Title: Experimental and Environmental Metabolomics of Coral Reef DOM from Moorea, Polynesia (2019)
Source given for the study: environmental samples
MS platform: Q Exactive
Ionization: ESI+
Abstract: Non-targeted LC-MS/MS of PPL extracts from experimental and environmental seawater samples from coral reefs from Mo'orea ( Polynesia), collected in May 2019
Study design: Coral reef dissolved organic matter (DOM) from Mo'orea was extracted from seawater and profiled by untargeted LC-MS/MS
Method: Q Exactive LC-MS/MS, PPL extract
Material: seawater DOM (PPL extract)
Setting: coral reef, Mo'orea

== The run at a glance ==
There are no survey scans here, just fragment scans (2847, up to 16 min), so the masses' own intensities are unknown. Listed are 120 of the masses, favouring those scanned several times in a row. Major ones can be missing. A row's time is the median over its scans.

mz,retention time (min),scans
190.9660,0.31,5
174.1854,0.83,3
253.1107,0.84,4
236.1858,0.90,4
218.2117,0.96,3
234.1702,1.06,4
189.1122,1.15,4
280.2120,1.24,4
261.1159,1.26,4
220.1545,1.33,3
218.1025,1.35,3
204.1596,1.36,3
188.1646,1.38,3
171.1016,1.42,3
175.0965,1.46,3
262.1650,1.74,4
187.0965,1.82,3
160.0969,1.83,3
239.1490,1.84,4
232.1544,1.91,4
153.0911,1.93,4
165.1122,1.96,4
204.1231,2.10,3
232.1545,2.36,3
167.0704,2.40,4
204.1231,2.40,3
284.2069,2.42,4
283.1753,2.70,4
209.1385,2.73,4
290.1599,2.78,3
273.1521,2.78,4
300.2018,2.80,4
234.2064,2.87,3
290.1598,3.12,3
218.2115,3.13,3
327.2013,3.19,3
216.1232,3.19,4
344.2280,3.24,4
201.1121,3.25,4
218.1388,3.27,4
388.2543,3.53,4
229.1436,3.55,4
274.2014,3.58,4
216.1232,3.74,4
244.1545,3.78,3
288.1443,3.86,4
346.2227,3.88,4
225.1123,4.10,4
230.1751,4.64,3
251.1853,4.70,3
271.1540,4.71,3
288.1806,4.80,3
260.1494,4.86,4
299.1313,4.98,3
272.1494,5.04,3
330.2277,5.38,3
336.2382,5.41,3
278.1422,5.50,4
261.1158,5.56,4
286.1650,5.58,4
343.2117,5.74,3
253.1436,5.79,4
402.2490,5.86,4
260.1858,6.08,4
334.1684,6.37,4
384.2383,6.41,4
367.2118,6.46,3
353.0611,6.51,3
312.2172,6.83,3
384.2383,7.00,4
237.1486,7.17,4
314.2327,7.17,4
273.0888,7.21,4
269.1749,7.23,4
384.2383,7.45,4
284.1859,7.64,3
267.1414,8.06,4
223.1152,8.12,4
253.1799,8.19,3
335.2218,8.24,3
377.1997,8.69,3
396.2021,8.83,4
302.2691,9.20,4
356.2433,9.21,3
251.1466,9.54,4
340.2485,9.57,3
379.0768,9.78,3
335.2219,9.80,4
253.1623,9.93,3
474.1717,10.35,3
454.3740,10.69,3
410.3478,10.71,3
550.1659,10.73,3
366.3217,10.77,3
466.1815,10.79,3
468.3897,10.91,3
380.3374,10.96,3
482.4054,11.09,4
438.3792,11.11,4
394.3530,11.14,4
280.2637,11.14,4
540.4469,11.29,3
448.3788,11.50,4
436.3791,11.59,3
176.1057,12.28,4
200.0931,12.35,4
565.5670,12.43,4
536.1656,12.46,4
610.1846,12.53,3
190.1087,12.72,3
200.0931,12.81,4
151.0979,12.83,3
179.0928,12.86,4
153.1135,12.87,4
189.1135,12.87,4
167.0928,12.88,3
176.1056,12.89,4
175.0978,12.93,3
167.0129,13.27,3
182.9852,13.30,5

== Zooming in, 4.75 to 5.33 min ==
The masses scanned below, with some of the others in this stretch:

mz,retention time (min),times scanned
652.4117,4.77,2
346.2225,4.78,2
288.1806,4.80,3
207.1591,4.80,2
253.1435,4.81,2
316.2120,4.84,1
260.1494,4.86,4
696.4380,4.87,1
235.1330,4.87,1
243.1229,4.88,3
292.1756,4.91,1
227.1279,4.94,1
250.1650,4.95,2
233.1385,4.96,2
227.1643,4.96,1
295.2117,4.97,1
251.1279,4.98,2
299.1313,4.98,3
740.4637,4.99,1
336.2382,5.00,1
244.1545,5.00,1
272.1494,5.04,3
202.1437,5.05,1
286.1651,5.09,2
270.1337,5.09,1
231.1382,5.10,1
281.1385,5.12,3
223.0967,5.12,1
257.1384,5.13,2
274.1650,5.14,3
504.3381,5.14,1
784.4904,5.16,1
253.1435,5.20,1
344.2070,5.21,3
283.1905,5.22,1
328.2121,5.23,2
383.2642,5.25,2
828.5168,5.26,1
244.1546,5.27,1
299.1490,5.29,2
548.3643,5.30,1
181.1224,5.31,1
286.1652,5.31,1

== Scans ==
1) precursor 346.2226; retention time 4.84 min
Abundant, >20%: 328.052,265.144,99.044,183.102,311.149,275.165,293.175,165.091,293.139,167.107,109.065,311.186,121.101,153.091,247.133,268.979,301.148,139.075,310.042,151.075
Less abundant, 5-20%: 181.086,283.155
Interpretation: Likely formula C17H28O6 ([M+NH4]+, ion C17H32NO6+). Estimated probability 0.96.
Assigned peaks: 311.186: C17H27O5+ loss of H2O + NH3 | 293.175: C17H25O4+ loss of 2 H2O + NH3 | 283.155: C15H23O5+ | 275.165: C17H23O3+ | 265.144: C15H21O4+ | 247.133: C15H19O3+ | 183.102: C10H15O3+ loss of C7H17NO3 | 181.086: C10H13O3+ | 167.107: C10H15O2+ loss of C7H17NO4 | 165.091: C10H13O2+ | 153.091: C9H13O2+ loss of C8H19NO4 | 151.075: C9H11O2+ | 139.075: C8H11O2+ | 109.065: C7H9O+ | 99.044: C5H7O2+

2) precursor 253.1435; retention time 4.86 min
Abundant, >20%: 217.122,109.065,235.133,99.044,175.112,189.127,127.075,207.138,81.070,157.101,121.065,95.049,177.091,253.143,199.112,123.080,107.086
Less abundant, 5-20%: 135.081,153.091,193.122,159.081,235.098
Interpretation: Ion formula C14H21O4+; adduct and structure open. Estimated probability 1.00.
Assigned peaks: 253.143: C14H21O4+ precursor | 235.133: C14H19O3+ loss of H2O | 217.122: C14H17O2+ loss of 2 H2O | 207.138: C13H19O2+ loss of CH2O2 | 199.112: C14H15O+ loss of 3 H2O | 193.122: C12H17O2+ loss of C2H4O2 | 189.127: C13H17O+ loss of CH2O2 + H2O | 177.091: C11H13O2+ loss of C3H8O2 | 175.112: C12H15O+ loss of C2H6O3 | 159.081: C11H11O+ | 157.101: C12H13+ | 153.091: C9H13O2+ loss of C5H8O2 | 127.075: C7H11O2+ loss of C7H10O2 | 121.065: C8H9O+ loss of C6H12O3 | 109.065: C7H9O+ loss of C7H12O3 | 107.086: C8H11+ loss of C6H10O4 | 99.044: C5H7O2+ loss of C9H14O2 | 95.049: C6H7O+ loss of C8H14O3 | 81.070: C6H9+ loss of C8H12O4

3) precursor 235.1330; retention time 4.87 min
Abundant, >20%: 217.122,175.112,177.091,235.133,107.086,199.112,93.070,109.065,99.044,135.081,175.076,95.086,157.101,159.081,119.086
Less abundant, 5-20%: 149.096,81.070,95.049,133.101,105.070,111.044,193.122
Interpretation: Ion formula C14H19O3+; adduct and structure open. Estimated probability 1.00.
Assigned peaks: 235.133: C14H19O3+ precursor | 217.122: C14H17O2+ loss of H2O | 199.112: C14H15O+ loss of 2 H2O | 193.122: C12H17O2+ loss of C2H2O | 177.091: C11H13O2+ loss of C3H6O | 175.112: C12H15O+ loss of C2H4O2 | 175.076: C11H11O2+ loss of C3H8O | 159.081: C11H11O+ loss of C3H8O2 | 157.101: C12H13+ loss of C2H6O3 | 119.086: C9H11+ loss of C5H8O3 | 111.044: C6H7O2+ loss of C8H12O | 109.065: C7H9O+ loss of C7H10O2 | 107.086: C8H11+ loss of C6H8O3 | 105.070: C8H9+ loss of C6H10O3 | 99.044: C5H7O2+ loss of C9H12O | 95.086: C7H11+ loss of C7H8O3 | 95.049: C6H7O+ loss of C8H12O2 | 93.070: C7H9+ loss of C7H10O3 | 81.070: C6H9+ loss of C8H10O3

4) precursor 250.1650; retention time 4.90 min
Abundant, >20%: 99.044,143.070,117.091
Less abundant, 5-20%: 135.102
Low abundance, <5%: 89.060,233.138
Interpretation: [M+NH4]+ of C11H20O5; best candidate, uncertain: 2-(2-ethoxyethoxy)ethyl 4-oxopentanoate, CCOCCOCCOC(=O)CCC(C)=O. Estimated probability 0.63.
Ranked candidates for C11H20O5 [M+NH4]+: 2-(2-ethoxyethoxy)ethyl 4-oxopentanoate, CCOCCOCCOC(=O)CCC(C)=O 0.63 | other 0.37
Assigned peaks: 233.138: C11H21O5+ loss of NH3 | 135.102: C6H15O3+ loss of C5H9NO2 | 117.091: C6H13O2+ loss of C5H11NO3 | 99.044: C5H7O2+ | 89.060: C4H9O2+ loss of C7H15NO3

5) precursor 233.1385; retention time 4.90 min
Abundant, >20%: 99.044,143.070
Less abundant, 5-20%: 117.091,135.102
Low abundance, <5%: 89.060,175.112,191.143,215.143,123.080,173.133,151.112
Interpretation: Appears at about the same time as scan 4, and together they fit one molecule, C11H20O5, as [M+NH4]+ there and [M+H]+ here. [M+H]+ of C11H20O5; best candidate, uncertain: 2-(2-ethoxyethoxy)ethyl 4-oxopentanoate, CCOCCOCCOC(=O)CCC(C)=O. Estimated probability 0.57.
Ranked candidates for C11H20O5 [M+H]+: 2-(2-ethoxyethoxy)ethyl 4-oxopentanoate, CCOCCOCCOC(=O)CCC(C)=O 0.57 | other 0.43
Assigned peaks: 143.070: C7H11O3+ loss of C4H10O2 | 135.102: C6H15O3+ loss of C5H6O2 | 117.091: C6H13O2+ loss of C5H8O3 | 99.044: C5H7O2+ loss of C6H14O3 | 89.060: C4H9O2+ loss of C7H12O3

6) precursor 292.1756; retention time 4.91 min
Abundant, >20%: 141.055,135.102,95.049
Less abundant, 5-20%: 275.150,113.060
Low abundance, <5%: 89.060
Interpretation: Likely formula C13H22O6 ([M+NH4]+, ion C13H26NO6+). Estimated probability 0.96.
Assigned peaks: 275.150: C13H23O6+ loss of NH3 | 141.055: C7H9O3+ | 135.102: C6H15O3+ loss of C7H11NO3 | 113.060: C6H9O2+ loss of C7H17NO4 | 95.049: C6H7O+

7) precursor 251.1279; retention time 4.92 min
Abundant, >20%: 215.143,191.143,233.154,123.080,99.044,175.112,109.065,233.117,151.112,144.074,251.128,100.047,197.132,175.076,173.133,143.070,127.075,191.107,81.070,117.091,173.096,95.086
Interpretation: Ion formula C14H19O4+; adduct and structure open. Estimated probability 1.00.
Assigned peaks: 251.128: C14H19O4+ precursor | 233.117: C14H17O3+ loss of H2O | 191.107: C12H15O2+ loss of C2H4O2 | 175.112: C12H15O+ loss of C2H4O3 | 175.076: C11H11O2+ loss of C3H8O2 | 173.133: C13H17+ loss of CH2O4 | 173.096: C12H13O+ loss of C2H6O3 | 151.112: C10H15O+ loss of C4H4O3 | 143.070: C7H11O3+ loss of C7H8O | 127.075: C7H11O2+ loss of C7H8O2 | 117.091: C6H13O2+ loss of C8H6O2 | 109.065: C7H9O+ loss of C7H10O3 | 99.044: C5H7O2+ loss of C9H12O2 | 95.086: C7H11+ loss of C7H8O4 | 81.070: C6H9+ loss of C8H10O4

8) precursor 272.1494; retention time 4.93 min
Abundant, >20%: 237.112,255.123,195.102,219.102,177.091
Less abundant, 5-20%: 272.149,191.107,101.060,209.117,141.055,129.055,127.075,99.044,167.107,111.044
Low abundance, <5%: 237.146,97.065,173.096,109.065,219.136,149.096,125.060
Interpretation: Likely formula C13H18O5 ([M+NH4]+, ion C13H22NO5+). Estimated probability 0.99.
Assigned peaks: 272.149: C13H22NO5+ precursor | 255.123: C13H19O5+ loss of NH3 | 237.112: C13H17O4+ loss of H2O + NH3 | 219.102: C13H15O3+ loss of 2 H2O + NH3 | 209.117: C12H17O3+ loss of CH5NO2 | 195.102: C11H15O3+ loss of C2H7NO2 | 191.107: C12H15O2+ | 177.091: C11H13O2+ | 173.096: C12H13O+ | 167.107: C10H15O2+ loss of C3H7NO3 | 141.055: C7H9O3+ loss of C6H13NO2 | 129.055: C6H9O3+ loss of C7H13NO2 | 127.075: C7H11O2+ loss of C6H11NO3 | 111.044: C6H7O2+ loss of C7H15NO3 | 109.065: C7H9O+ loss of C6H13NO4 | 101.060: C5H9O2+ loss of C8H13NO3 | 99.044: C5H7O2+ loss of C8H15NO3 | 97.065: C6H9O+ loss of C7H13NO4

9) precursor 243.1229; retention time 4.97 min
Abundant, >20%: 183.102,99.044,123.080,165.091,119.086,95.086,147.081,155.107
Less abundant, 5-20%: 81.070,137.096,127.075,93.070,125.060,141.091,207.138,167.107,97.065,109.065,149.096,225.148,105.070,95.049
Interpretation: Likely formula C12H18O5 ([M+H]+, ion C12H19O5+). Estimated probability 0.88.
Assigned peaks: 183.102: C10H15O3+ loss of C2H4O2 | 167.107: C10H15O2+ loss of C2H4O3 | 165.091: C10H13O2+ loss of C2H6O3 | 155.107: C9H15O2+ loss of C3H4O3 | 147.081: C10H11O+ | 141.091: C8H13O2+ loss of C4H6O3 | 137.096: C9H13O+ loss of C3H6O4 | 127.075: C7H11O2+ loss of C5H8O3 | 125.060: C7H9O2+ loss of C5H10O3 | 119.086: C9H11+ loss of C3H8O5 | 109.065: C7H9O+ loss of C5H10O4 | 105.070: C8H9+ loss of C4H10O5 | 99.044: C5H7O2+ loss of C7H12O3 | 97.065: C6H9O+ loss of C6H10O4 | 95.086: C7H11+ loss of C5H8O5 | 95.049: C6H7O+ loss of C6H12O4 | 93.070: C7H9+ loss of C5H10O5 | 81.070: C6H9+ loss of C6H10O5

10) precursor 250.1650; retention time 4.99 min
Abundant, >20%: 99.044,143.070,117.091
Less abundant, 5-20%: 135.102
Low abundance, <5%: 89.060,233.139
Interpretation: [M+NH4]+ of C11H20O5; best candidate, uncertain: 2-(2-ethoxyethoxy)ethyl 4-oxopentanoate, CCOCCOCCOC(=O)CCC(C)=O. Estimated probability 0.63.
Ranked candidates for C11H20O5 [M+NH4]+: 2-(2-ethoxyethoxy)ethyl 4-oxopentanoate, CCOCCOCCOC(=O)CCC(C)=O 0.63 | other 0.37
Assigned peaks: 233.139: C11H21O5+ loss of NH3 | 135.102: C6H15O3+ loss of C5H9NO2 | 117.091: C6H13O2+ loss of C5H11NO3 | 99.044: C5H7O2+ | 89.060: C4H9O2+ loss of C7H15NO3

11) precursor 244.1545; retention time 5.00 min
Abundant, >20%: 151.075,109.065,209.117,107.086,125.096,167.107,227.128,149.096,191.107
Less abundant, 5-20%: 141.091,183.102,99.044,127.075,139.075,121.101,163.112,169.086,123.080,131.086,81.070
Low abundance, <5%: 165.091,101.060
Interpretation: Ion formula C12H22NO4+; adduct and structure open. Estimated probability 1.00.
Assigned peaks: 227.128: C12H19O4+ loss of NH3 | 209.117: C12H17O3+ loss of H2O + NH3 | 191.107: C12H15O2+ loss of 2 H2O + NH3 | 183.102: C10H15O3+ loss of C2H7NO | 169.086: C9H13O3+ loss of C3H9NO | 167.107: C10H15O2+ loss of C2H7NO2 | 165.091: C10H13O2+ | 163.112: C11H15O+ | 151.075: C9H11O2+ | 141.091: C8H13O2+ loss of C4H9NO2 | 139.075: C8H11O2+ loss of C4H11NO2 | 131.086: C10H11+ | 127.075: C7H11O2+ loss of C5H11NO2 | 125.096: C8H13O+ loss of C4H9NO3 | 109.065: C7H9O+ loss of C5H13NO3 | 107.086: C8H11+ loss of C4H11NO4 | 101.060: C5H9O2+ loss of C7H13NO2 | 99.044: C5H7O2+ loss of C7H15NO2 | 81.070: C6H9+ loss of C6H13NO4

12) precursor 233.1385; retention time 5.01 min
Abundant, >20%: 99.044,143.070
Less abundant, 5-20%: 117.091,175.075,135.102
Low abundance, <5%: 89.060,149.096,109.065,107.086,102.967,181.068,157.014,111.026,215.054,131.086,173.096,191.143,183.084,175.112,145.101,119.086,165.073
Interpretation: Appears at about the same time as scan 4, and together they fit one molecule, C11H20O5, as [M+NH4]+ there and [M+H]+ here. [M+H]+ of C11H20O5; best candidate, uncertain: 2-(2-ethoxyethoxy)ethyl 4-oxopentanoate, CCOCCOCCOC(=O)CCC(C)=O. Estimated probability 0.56.
Ranked candidates for C11H20O5 [M+H]+: 2-(2-ethoxyethoxy)ethyl 4-oxopentanoate, CCOCCOCCOC(=O)CCC(C)=O 0.56 | other 0.44
Assigned peaks: 143.070: C7H11O3+ loss of C4H10O2 | 135.102: C6H15O3+ loss of C5H6O2 | 117.091: C6H13O2+ loss of C5H8O3 | 109.065: C7H9O+ | 99.044: C5H7O2+ loss of C6H14O3 | 89.060: C4H9O2+ loss of C7H12O3

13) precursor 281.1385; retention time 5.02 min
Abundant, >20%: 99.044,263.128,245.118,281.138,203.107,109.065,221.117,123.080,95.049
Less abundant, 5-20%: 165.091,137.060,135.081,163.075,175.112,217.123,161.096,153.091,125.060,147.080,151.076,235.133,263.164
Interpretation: Ion formula C15H21O5+; adduct and structure open. Estimated probability 1.00.
Assigned peaks: 281.138: C15H21O5+ precursor | 263.128: C15H19O4+ loss of H2O | 245.118: C15H17O3+ loss of 2 H2O | 235.133: C14H19O3+ loss of CH2O2 | 221.117: C13H17O3+ loss of C2H4O2 | 217.123: C14H17O2+ loss of CH2O2 + H2O | 203.107: C13H15O2+ loss of C2H6O3 | 175.112: C12H15O+ loss of C3H6O4 | 165.091: C10H13O2+ loss of C5H8O3 | 163.075: C10H11O2+ loss of C5H10O3 | 161.096: C11H13O+ loss of C4H8O4 | 153.091: C9H13O2+ loss of C6H8O3 | 151.076: C9H11O2+ loss of C6H10O3 | 147.080: C10H11O+ loss of C5H10O4 | 137.060: C8H9O2+ loss of C7H12O3 | 125.060: C7H9O2+ loss of C8H12O3 | 109.065: C7H9O+ loss of C8H12O4 | 99.044: C5H7O2+ loss of C10H14O3 | 95.049: C6H7O+ loss of C9H14O4

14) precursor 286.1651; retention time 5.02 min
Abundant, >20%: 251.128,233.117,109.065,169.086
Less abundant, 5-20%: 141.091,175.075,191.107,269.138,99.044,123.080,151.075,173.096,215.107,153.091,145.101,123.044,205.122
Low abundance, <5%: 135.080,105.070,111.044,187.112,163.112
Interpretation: Ion formula C14H24NO5+; adduct and structure open. Estimated probability 1.00.
Assigned peaks: 269.138: C14H21O5+ loss of NH3 | 251.128: C14H19O4+ loss of H2O + NH3 | 233.117: C14H17O3+ loss of 2 H2O + NH3 | 215.107: C14H15O2+ | 205.122: C13H17O2+ | 191.107: C12H15O2+ | 187.112: C13H15O+ | 175.075: C11H11O2+ | 173.096: C12H13O+ | 169.086: C9H13O3+ loss of C5H11NO2 | 163.112: C11H15O+ loss of C3H9NO4 | 153.091: C9H13O2+ loss of C5H11NO3 | 151.075: C9H11O2+ loss of C5H13NO3 | 145.101: C11H13+ | 141.091: C8H13O2+ loss of C6H11NO3 | 123.044: C7H7O2+ loss of C7H17NO3 | 111.044: C6H7O2+ loss of C8H17NO3 | 109.065: C7H9O+ loss of C7H15NO4 | 105.070: C8H9+ loss of C6H15NO5 | 99.044: C5H7O2+ loss of C9H17NO3

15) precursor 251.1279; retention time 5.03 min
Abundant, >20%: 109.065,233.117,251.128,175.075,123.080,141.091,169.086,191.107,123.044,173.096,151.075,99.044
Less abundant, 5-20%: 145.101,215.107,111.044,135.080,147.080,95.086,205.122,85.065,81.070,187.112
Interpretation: Ion formula C14H19O4+; adduct and structure open. Estimated probability 1.00.
Assigned peaks: 251.128: C14H19O4+ precursor | 233.117: C14H17O3+ loss of H2O | 215.107: C14H15O2+ loss of 2 H2O | 205.122: C13H17O2+ loss of CH2O2 | 191.107: C12H15O2+ loss of C2H4O2 | 187.112: C13H15O+ loss of CH2O2 + H2O | 175.075: C11H11O2+ loss of C3H8O2 | 173.096: C12H13O+ loss of C2H6O3 | 169.086: C9H13O3+ loss of C5H6O | 151.075: C9H11O2+ loss of C5H8O2 | 147.080: C10H11O+ loss of C4H8O3 | 145.101: C11H13+ loss of C3H6O4 | 141.091: C8H13O2+ loss of C6H6O2 | 123.044: C7H7O2+ loss of C7H12O2 | 111.044: C6H7O2+ loss of C8H12O2 | 109.065: C7H9O+ loss of C7H10O3 | 99.044: C5H7O2+ loss of C9H12O2 | 95.086: C7H11+ loss of C7H8O4 | 85.065: C5H9O+ loss of C9H10O3 | 81.070: C6H9+ loss of C8H10O4

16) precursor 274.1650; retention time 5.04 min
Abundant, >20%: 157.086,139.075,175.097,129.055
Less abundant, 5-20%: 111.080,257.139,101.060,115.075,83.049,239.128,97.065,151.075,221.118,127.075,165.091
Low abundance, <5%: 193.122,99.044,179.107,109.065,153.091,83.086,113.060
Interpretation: Ion formula C13H24NO5+; adduct and structure open. Estimated probability 1.00.
Assigned peaks: 257.139: C13H21O5+ loss of NH3 | 239.128: C13H19O4+ loss of H2O + NH3 | 221.118: C13H17O3+ loss of 2 H2O + NH3 | 193.122: C12H17O2+ | 179.107: C11H15O2+ | 175.097: C8H15O4+ loss of C5H9NO | 165.091: C10H13O2+ | 157.086: C8H13O3+ loss of C5H11NO2 | 153.091: C9H13O2+ loss of C4H11NO3 | 139.075: C8H11O2+ loss of C5H13NO3 | 129.055: C6H9O3+ loss of C7H15NO2 | 127.075: C7H11O2+ loss of C6H13NO3 | 115.075: C6H11O2+ loss of C7H13NO3 | 111.080: C7H11O+ loss of C6H13NO4 | 109.065: C7H9O+ loss of C6H15NO4 | 101.060: C5H9O2+ loss of C8H15NO3 | 99.044: C5H7O2+ loss of C8H17NO3 | 97.065: C6H9O+ loss of C7H15NO4 | 83.049: C5H7O+ loss of C8H17NO4

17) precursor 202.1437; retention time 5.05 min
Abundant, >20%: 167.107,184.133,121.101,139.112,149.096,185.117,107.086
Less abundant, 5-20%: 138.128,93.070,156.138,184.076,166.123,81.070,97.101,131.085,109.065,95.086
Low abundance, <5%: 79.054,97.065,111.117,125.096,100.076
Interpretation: Ion formula C10H20NO3+; adduct and structure open. Estimated probability 1.00. Class: Fatty Acyls.
Assigned peaks: 185.117: C10H17O3+ loss of NH3 | 184.133: C10H18NO2+ loss of H2O | 167.107: C10H15O2+ loss of H2O + NH3 | 166.123: C10H16NO+ loss of 2 H2O | 156.138: C9H18NO+ loss of CH2O2 | 139.112: C9H15O+ loss of CH5NO2 | 138.128: C9H16N+ loss of CH2O2 + H2O | 131.085: C10H11+ | 109.065: C7H9O+ | 107.086: C8H11+ | 97.101: C7H13+ loss of C3H7NO3 | 97.065: C6H9O+ loss of C4H11NO2 | 95.086: C7H11+ loss of C3H9NO3 | 93.070: C7H9+ | 81.070: C6H9+ loss of C4H11NO3 | 79.054: C6H7+

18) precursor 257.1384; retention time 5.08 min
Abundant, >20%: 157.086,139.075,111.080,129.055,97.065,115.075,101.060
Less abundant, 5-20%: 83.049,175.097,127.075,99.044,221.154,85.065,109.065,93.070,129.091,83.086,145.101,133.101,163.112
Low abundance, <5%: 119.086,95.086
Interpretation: Ion formula C13H21O5+; adduct and structure open. Estimated probability 0.98.
Assigned peaks: 175.097: C8H15O4+ loss of C5H6O | 163.112: C11H15O+ loss of C2H6O4 | 157.086: C8H13O3+ loss of C5H8O2 | 145.101: C11H13+ | 139.075: C8H11O2+ loss of C5H10O3 | 129.091: C7H13O2+ loss of C6H8O3 | 129.055: C6H9O3+ loss of C7H12O2 | 127.075: C7H11O2+ loss of C6H10O3 | 119.086: C9H11+ loss of C4H10O5 | 115.075: C6H11O2+ loss of C7H10O3 | 111.080: C7H11O+ loss of C6H10O4 | 109.065: C7H9O+ loss of C6H12O4 | 101.060: C5H9O2+ loss of C8H12O3 | 99.044: C5H7O2+ loss of C8H14O3 | 97.065: C6H9O+ loss of C7H12O4 | 95.086: C7H11+ loss of C6H10O5 | 93.070: C7H9+ loss of C6H12O5 | 85.065: C5H9O+ loss of C8H12O4 | 83.086: C6H11+ loss of C7H10O5 | 83.049: C5H7O+ loss of C8H14O4

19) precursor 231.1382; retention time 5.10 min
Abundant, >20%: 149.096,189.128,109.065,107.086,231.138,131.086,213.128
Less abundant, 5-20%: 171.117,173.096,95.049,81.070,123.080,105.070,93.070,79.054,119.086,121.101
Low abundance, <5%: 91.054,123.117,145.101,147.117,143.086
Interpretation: Ion formula C15H19O2+; adduct and structure open. Estimated probability 1.00.
Assigned peaks: 231.138: C15H19O2+ precursor | 213.128: C15H17O+ loss of H2O | 189.128: C13H17O+ loss of C2H2O | 173.096: C12H13O+ loss of C3H6O | 171.117: C13H15+ loss of C2H4O2 | 147.117: C11H15+ loss of C4H4O2 | 145.101: C11H13+ loss of C4H6O2 | 143.086: C11H11+ loss of C4H8O2 | 131.086: C10H11+ loss of C5H8O2 | 123.117: C9H15+ loss of C6H4O2 | 119.086: C9H11+ loss of C6H8O2 | 109.065: C7H9O+ loss of C8H10O | 107.086: C8H11+ loss of C7H8O2 | 105.070: C8H9+ loss of C7H10O2 | 95.049: C6H7O+ loss of C9H12O | 93.070: C7H9+ loss of C8H10O2 | 91.054: C7H7+ loss of C8H12O2 | 81.070: C6H9+ loss of C9H10O2 | 79.054: C6H7+ loss of C9H12O2

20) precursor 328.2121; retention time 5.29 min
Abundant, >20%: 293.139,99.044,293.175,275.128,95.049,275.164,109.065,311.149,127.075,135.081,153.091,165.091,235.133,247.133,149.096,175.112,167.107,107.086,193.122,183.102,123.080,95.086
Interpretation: Likely formula C17H26O5 ([M+NH4]+, ion C17H30NO5+). Estimated probability 0.96.
Assigned peaks: 293.175: C17H25O4+ loss of H2O + NH3 | 275.164: C17H23O3+ loss of 2 H2O + NH3 | 247.133: C15H19O3+ | 235.133: C14H19O3+ | 193.122: C12H17O2+ loss of C5H13NO3 | 183.102: C10H15O3+ loss of C7H15NO2 | 175.112: C12H15O+ | 167.107: C10H15O2+ loss of C7H15NO3 | 165.091: C10H13O2+ loss of C7H17NO3 | 153.091: C9H13O2+ loss of C8H17NO3 | 127.075: C7H11O2+ | 109.065: C7H9O+ | 107.086: C8H11+ | 99.044: C5H7O2+ | 95.086: C7H11+ | 95.049: C6H7O+

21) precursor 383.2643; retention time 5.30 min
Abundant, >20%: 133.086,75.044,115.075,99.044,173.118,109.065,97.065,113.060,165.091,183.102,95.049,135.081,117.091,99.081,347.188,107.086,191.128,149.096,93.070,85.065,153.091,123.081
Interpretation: Likely formula C18H38O8 ([M+H]+, ion C18H39O8+). A better scan would help confirm this. Estimated probability 0.84.
Assigned peaks: 191.128: C9H19O4+ loss of C9H20O4 | 183.102: C10H15O3+ | 173.118: C9H17O3+ | 165.091: C10H13O2+ | 153.091: C9H13O2+ | 117.091: C6H13O2+ | 115.075: C6H11O2+ | 113.060: C6H9O2+ | 109.065: C7H9O+ | 107.086: C8H11+ | 99.081: C6H11O+ | 99.044: C5H7O2+ | 97.065: C6H9O+ | 95.049: C6H7O+ | 93.070: C7H9+ | 85.065: C5H9O+ | 75.044: C3H7O2+

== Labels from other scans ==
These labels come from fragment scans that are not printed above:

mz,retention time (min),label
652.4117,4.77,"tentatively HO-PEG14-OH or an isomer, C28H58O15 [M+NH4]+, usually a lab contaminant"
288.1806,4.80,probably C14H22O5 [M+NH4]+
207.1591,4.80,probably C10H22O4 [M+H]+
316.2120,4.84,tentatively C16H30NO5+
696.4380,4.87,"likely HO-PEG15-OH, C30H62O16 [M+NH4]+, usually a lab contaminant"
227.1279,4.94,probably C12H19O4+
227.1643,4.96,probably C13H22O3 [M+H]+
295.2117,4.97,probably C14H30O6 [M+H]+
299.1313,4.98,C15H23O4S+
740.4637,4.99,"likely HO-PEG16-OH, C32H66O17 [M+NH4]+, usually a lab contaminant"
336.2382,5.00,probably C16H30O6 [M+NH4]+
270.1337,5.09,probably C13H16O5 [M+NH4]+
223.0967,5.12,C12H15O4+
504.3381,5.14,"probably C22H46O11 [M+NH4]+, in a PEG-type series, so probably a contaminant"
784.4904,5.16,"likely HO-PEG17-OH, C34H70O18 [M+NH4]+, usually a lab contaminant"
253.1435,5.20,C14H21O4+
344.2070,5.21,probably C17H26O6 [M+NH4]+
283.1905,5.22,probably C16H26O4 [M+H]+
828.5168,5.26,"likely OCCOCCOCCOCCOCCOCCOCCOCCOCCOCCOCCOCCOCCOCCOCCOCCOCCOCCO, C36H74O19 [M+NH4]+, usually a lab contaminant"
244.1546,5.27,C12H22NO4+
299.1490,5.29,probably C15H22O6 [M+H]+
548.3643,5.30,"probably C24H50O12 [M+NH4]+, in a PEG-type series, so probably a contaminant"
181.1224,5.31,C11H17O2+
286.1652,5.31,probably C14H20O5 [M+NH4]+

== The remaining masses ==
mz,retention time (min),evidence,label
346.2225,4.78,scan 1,probably C17H28O6 [M+NH4]+
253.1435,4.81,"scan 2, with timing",probably [M+H-H2O]+ of the molecule that gives 288.1806 (C14H22O5)
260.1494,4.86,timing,probably [M+NH4]+ of the molecule that gives 243.1229 (C12H18O5)
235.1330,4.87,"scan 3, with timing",probably [M+H-2H2O]+ of the molecule that gives 288.1806 (C14H22O5)
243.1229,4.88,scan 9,probably C12H18O5 [M+H]+
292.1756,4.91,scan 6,probably C13H22O6 [M+NH4]+
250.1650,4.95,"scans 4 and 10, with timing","probably [M+NH4]+ of the molecule that gives 233.1385 (tentatively 2-(2-ethoxyethoxy)ethyl 4-oxopentanoate), usually a lab contaminant"
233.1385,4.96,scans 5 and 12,"tentatively 2-(2-ethoxyethoxy)ethyl 4-oxopentanoate, C11H20O5 [M+H]+, usually a lab contaminant"
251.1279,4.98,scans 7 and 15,C14H19O4+
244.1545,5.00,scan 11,C12H22NO4+
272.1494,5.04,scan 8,probably C13H18O5 [M+NH4]+
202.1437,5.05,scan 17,C10H20NO3+
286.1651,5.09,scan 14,C14H24NO5+
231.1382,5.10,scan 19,C15H19O2+
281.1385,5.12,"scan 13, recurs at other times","C15H21O5+ (perhaps background, or a peak's tail)"
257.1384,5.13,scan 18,C13H21O5+
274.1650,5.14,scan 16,C13H24NO5+
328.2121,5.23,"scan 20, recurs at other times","probably C17H26O5 [M+NH4]+ (perhaps background, or a peak's tail)"
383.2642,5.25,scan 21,probably C18H38O8 [M+H]+

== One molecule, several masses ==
- At 4.80 min, 3 masses probably come from one molecule, C14H22O5: 288.1806 [M+NH4]+, 253.1435 [M+H-H2O]+ and 235.1330 [M+H-2H2O]+.
- At 4.88 min, 2 masses probably come from one molecule, C12H18O5: 243.1229 [M+H]+ and 260.1494 [M+NH4]+.
- At 4.96 min, 2 masses probably come from one molecule, tentatively 2-(2-ethoxyethoxy)ethyl 4-oxopentanoate (C11H20O5), usually a lab contaminant: 233.1385 [M+H]+ and 250.1650 [M+NH4]+.